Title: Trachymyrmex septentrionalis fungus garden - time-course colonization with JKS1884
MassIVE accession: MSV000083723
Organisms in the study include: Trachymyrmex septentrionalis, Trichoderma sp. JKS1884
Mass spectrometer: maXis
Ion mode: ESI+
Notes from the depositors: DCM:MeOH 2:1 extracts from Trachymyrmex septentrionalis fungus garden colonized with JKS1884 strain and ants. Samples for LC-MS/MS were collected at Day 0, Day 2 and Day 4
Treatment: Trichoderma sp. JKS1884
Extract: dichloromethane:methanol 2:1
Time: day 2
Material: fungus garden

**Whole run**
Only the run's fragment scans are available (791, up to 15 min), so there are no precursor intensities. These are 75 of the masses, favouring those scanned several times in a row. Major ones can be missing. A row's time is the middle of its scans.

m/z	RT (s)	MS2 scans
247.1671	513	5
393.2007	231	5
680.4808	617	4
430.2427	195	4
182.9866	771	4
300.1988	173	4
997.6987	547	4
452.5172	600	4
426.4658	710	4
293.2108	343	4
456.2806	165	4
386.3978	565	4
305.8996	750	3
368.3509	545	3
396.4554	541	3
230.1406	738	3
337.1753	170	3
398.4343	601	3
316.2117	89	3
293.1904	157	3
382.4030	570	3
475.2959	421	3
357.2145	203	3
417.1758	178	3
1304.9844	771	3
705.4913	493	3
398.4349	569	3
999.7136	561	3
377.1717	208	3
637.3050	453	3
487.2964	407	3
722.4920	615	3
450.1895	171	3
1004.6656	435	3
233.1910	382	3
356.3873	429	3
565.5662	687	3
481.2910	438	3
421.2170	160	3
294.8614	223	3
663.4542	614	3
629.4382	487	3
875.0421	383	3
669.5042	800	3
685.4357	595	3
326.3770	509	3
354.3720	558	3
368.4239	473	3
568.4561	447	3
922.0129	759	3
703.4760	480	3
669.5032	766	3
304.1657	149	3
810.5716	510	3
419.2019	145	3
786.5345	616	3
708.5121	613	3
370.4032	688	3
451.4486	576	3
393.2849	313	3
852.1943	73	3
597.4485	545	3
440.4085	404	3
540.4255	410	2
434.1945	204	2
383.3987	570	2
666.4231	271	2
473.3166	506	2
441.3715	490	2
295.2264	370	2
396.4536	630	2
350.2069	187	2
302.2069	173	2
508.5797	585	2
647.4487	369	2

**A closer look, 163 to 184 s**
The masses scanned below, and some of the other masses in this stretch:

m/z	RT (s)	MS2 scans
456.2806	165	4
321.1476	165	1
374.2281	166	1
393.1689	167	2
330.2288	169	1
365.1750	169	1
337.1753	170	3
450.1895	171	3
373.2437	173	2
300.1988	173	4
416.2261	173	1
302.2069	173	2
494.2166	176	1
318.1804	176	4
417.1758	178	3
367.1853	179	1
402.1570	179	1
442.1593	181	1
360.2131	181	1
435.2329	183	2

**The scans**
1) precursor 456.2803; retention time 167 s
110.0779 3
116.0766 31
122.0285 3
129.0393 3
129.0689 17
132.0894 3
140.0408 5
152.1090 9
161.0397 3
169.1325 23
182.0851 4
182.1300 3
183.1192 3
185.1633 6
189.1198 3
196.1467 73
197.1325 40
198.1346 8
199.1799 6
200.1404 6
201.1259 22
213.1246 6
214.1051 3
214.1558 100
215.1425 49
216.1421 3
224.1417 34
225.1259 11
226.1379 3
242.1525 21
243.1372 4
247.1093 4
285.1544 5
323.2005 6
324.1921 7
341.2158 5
Tentatively Gln-Leu-Val-Pro, CC(C)CC(NC(=O)C(N)CCC(N)=O)C(=O)NC(C(=O)N1CCCC1C(=O)O)C(C)C or a related isomer (C21H37N5O6, [M+H]+). Confidence 0.51. Class: Carboxylic acids and derivatives.
Peak formulas, by exact mass: 197.1325 C15H17+ | 200.1404 C9H18N3O2+ | 201.1259 C12H15N3+• | 213.1246 C10H17N2O3+ | 214.1558 C10H20N3O2+ | 215.1425 C13H17N3+• | 225.1259 C11H17N2O3+ | 324.1921 C16H26N3O4+ (C5H12N2O2 lost)
Candidates for C21H37N5O6 [M+H]+, with the chance of each: Gln-Leu-Val-Pro, CC(C)CC(NC(=O)C(N)CCC(N)=O)C(=O)NC(C(=O)N1CCCC1C(=O)O)C(C)C: 0.23 | CCC(C)C(NC(=O)C(N)CCC(N)=O)C(=O)NC(C(=O)N1CCCC1C(=O)O)C(C)C (in silico): 0.06 | other: 0.71

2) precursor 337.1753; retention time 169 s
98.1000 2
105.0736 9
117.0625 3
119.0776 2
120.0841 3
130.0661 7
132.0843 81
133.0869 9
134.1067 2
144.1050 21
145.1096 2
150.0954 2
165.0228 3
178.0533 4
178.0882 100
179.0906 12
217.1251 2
Composition C17H25N2O5+; not identified further. A better scan would help confirm this.

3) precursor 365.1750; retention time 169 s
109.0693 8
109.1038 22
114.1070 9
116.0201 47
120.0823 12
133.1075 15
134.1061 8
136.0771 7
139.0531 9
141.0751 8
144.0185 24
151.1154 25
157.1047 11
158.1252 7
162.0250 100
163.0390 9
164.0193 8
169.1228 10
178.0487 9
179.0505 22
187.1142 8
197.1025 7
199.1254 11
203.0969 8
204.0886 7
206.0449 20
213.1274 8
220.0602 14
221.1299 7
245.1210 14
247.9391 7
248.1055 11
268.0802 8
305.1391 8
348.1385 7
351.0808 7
Small ions: 136.0771 C8H10NO+, 120.0823 C8H10N+.

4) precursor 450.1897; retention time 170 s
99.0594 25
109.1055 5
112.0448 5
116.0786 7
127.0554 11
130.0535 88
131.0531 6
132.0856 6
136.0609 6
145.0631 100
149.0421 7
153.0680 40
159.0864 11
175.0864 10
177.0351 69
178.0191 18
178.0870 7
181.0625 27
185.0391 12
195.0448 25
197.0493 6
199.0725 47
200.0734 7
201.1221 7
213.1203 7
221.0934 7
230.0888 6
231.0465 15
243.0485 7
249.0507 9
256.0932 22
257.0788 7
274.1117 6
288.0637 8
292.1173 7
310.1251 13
Likely formula C18H31N3O8S ([M+H]+, ion C18H32N3O8S+). Confidence 0.96.
Peak formulas, by exact mass: 127.0554 C10H7+ | 130.0535 C8H6N2+• | 131.0531 C6H11OS+ | 132.0856 C6H14NS+ | 136.0609 C4H10NO4+ | 149.0421 C9H9S+ | 175.0864 C10H11N2O+ | 178.0870 C10H12NO2+ | 181.0625 C8H9N2O3+ | 199.0725 C8H11N2O4+ | 221.0934 C11H13N2O3+ | 230.0888 C6H16NO8+ | 243.0485 C14H11O2S+ | 256.0932 C10H14N3O5+ (C8H18O3S lost) | 257.0788 C10H13N2O6+ (C8H19NO2S lost) | 274.1117 C12H20NO4S+ (C6H12N2O4 lost) | 310.1251 C10H20N3O8+ (C8H12S lost)

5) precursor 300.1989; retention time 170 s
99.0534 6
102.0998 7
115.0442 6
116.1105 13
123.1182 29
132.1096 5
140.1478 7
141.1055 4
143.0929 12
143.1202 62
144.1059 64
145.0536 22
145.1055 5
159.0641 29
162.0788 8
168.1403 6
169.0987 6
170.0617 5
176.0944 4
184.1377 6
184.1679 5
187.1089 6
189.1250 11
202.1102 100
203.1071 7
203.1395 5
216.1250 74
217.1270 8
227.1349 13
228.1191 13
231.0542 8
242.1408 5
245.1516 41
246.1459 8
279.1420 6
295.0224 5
Small ions: 123.1182 C9H15+.

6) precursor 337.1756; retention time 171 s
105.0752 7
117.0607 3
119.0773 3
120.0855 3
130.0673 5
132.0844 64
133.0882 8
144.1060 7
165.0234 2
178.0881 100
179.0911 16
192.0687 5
Likely formula C17H24N2O5 ([M+H]+, ion C17H25N2O5+). A better scan would help confirm this. Confidence 0.91.
Peak formulas, by exact mass: 178.0881 C10H12NO2+ (C7H13NO3 lost)
Candidates for C17H24N2O5 [M+H]+, with the chance of each: CC(C)CC(NC(=O)C(Cc1ccccc1)NCC(=O)O)C(=O)O: 0.31 | other: 0.69

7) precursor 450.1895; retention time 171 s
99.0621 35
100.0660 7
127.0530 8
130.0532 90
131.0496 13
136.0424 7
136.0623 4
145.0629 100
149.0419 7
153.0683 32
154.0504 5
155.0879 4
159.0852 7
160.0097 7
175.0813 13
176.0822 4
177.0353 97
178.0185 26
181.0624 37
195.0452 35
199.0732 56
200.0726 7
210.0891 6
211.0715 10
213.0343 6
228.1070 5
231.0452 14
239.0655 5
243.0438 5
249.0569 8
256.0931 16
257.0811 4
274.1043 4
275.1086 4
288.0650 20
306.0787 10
Likely formula C18H31N3O8S ([M+H]+, ion C18H32N3O8S+). Confidence 0.99.
Peak formulas, by exact mass: 130.0532 C8H6N2+• | 131.0496 C9H7O+ | 136.0424 C4H10NO2S+ | 149.0419 C9H9S+ | 154.0504 C7H8NO3+ | 159.0852 C8H15OS+ | 178.0185 C5H8NO4S+ | 181.0624 C8H9N2O3+ | 199.0732 C8H11N2O4+ | 200.0726 C12H10NO2+ | 210.0891 C9H12N3O3+ | 211.0715 C9H11N2O4+ | 228.1070 C11H18NO2S+ | 239.0655 C14H11N2S+ | 249.0569 C8H13N2O5S+ | 256.0931 C10H14N3O5+ (C8H18O3S lost) | 274.1043 C10H16N3O6+ (C8H16O2S lost) | 288.0650 C10H14N3O5S+ (C8H18O3 lost)

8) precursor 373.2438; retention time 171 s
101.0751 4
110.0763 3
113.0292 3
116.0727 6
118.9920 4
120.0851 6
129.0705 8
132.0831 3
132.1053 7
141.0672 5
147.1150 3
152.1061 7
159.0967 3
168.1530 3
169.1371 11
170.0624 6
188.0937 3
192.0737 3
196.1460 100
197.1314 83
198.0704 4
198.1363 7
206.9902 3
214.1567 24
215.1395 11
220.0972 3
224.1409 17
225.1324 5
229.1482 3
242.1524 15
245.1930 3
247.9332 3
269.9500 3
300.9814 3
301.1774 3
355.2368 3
Likely formula C17H32N4O5 ([M+H]+, ion C17H33N4O5+). Confidence 0.94.
Peak formulas, by exact mass: 129.0705 C10H9+ | 141.0672 C6H9N2O2+ | 196.1460 C10H18N3O+ (C7H15NO4 lost) | 214.1567 C10H20N3O2+ (C7H13NO3 lost) | 215.1395 C10H19N2O3+ (C7H14N2O2 lost) | 224.1409 C11H18N3O2+ (C6H15NO3 lost)
Candidates for C17H32N4O5 [M+H]+, with the chance of each: Gln-Leu-Leu, CC(C)CC(NC(=O)C(CC(C)C)NC(=O)C(N)CCC(N)=O)C(=O)O: 0.05 | Gln-Ile-Ile, CCC(C)C(NC(=O)C(NC(=O)C(N)CCC(N)=O)C(C)CC)C(=O)O: 0.04 | Gln-Ile-Leu, CCC(C)C(NC(=O)C(N)CCC(N)=O)C(=O)NC(CC(C)C)C(=O)O: 0.03 | other: 0.88

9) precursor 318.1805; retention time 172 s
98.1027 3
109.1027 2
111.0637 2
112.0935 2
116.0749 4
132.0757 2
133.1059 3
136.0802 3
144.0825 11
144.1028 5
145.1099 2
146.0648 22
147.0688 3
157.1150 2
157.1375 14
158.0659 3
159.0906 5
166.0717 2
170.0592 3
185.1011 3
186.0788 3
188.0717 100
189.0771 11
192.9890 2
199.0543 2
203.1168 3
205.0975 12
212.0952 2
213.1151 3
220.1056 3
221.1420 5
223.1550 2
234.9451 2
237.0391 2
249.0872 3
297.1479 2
Likely formula C17H23N3O3 ([M+H]+, ion C17H24N3O3+). Confidence 0.91.
Peak formulas, by exact mass: 144.0825 C10H10N+ (C7H14N2O3 lost) | 144.1028 C7H14NO2+ (C10H10N2O lost) | 188.0717 C11H10NO2+ (C6H14N2O lost) | 205.0975 C11H13N2O2+ (C6H11NO lost)

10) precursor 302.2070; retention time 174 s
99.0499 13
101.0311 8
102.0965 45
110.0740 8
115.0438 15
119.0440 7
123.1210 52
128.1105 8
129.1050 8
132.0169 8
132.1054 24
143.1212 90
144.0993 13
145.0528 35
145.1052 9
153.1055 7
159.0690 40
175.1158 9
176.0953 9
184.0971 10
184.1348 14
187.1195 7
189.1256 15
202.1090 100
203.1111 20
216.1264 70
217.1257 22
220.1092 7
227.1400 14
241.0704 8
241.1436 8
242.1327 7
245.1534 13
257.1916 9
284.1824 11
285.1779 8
Composition C14H28N3O4+; not identified further. A better scan would help confirm this.

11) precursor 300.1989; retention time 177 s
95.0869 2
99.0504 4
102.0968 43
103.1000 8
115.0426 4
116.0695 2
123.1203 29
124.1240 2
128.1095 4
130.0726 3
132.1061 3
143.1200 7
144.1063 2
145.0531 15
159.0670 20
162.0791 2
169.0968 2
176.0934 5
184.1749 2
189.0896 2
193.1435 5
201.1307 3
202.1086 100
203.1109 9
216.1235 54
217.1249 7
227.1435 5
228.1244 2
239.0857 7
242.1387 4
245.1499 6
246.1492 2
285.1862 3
Reads as magnesium adduct ion (MgC12H31NO4Na+). Confidence 0.56.

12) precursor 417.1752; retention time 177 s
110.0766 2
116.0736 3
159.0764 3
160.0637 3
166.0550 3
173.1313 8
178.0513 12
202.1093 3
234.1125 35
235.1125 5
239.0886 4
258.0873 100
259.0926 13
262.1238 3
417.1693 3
Ion formula probably C20H25N4O6+. Confidence 0.66.
Peak formulas, by exact mass: 178.0513 C9H8NO3+ | 235.1125 C17H15O+ (C3H10N4O5 lost) | 258.0873 C13H12N3O3+ (C7H13NO3 lost)

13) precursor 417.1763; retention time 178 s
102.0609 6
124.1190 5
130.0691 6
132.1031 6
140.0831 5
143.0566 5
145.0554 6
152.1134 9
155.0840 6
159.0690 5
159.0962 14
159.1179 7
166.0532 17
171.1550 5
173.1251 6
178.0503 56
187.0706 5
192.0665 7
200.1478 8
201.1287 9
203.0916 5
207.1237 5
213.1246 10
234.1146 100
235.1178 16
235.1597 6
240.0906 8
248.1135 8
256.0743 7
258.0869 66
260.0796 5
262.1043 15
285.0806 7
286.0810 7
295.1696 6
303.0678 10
Small ions: 159.1179 C12H15+, 132.1031 C6H14NO2+.

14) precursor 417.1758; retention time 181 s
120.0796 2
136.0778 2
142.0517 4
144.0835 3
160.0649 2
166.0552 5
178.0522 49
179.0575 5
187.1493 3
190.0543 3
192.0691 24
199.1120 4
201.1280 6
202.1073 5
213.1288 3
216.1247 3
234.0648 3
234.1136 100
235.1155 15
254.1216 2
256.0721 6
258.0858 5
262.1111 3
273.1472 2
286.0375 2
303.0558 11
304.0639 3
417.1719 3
Ion formula probably C20H25N4O6+. Confidence 0.57.
Peak formulas, by exact mass: 192.0691 C13H8N2+• | 201.1280 C14H17O+ | 234.1136 C13H16NO3+ (C7H9N3O3 lost) | 256.0721 C13H10N3O3+ (C7H15NO3 lost)

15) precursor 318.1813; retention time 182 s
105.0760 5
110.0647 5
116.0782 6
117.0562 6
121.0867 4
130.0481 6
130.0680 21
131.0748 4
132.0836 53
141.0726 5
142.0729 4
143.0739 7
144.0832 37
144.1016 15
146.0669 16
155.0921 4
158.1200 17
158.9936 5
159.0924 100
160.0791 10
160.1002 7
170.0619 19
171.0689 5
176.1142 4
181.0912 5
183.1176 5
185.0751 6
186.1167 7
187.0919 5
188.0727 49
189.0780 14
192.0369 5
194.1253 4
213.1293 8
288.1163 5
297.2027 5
Likely formula C17H23N3O3 ([M+H]+, ion C17H24N3O3+). Confidence 0.94. Class: Carboxylic acids and derivatives.
Peak formulas, by exact mass: 117.0562 C5H9O3+ | 121.0867 C5H13O3+ (C12H11N3 lost) | 144.1016 C7H14NO2+ (C10H10N2O lost) | 159.0924 C10H11N2+ (C7H13NO3 lost) | 170.0619 C11H8NO+ (C6H16N2O2 lost) | 183.1176 C14H15+ (C3H9N3O3 lost) | 188.0727 C11H10NO2+ (C6H14N2O lost) | 213.1293 C15H17O+ (C2H7N3O2 lost)
Candidates for C17H23N3O3 [M+H]+, with the chance of each: tryptophylisoleucine, CCC(C)C(NC(=O)C(N)Cc1c[nH]c2ccccc12)C(=O)O: 0.10 | CC(C)CC(NC(=O)C(N)Cc1c[nH]c2ccccc12)C(=O)O: 0.08 | other: 0.82

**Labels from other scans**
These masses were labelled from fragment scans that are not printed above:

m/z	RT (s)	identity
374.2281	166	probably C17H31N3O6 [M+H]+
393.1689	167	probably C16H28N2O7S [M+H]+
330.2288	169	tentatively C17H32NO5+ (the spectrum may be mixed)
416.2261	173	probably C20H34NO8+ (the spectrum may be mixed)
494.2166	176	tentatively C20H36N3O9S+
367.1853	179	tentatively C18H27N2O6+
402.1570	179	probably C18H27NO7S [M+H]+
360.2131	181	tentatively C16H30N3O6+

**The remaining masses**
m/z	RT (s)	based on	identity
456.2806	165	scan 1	tentatively Gln-Leu-Val-Pro or an isomer, C21H37N5O6 [M+H]+
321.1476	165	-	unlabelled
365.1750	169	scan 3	unlabelled
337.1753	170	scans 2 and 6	probably C17H24N2O5 [M+H]+
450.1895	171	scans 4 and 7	probably C18H31N3O8S [M+H]+
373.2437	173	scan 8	probably C17H32N4O5 [M+H]+
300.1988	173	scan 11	probably a magnesium adduct ion
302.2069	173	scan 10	probably C14H28N3O4+
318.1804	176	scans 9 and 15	probably C17H23N3O3 [M+H]+
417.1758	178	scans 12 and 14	tentatively C20H25N4O6+
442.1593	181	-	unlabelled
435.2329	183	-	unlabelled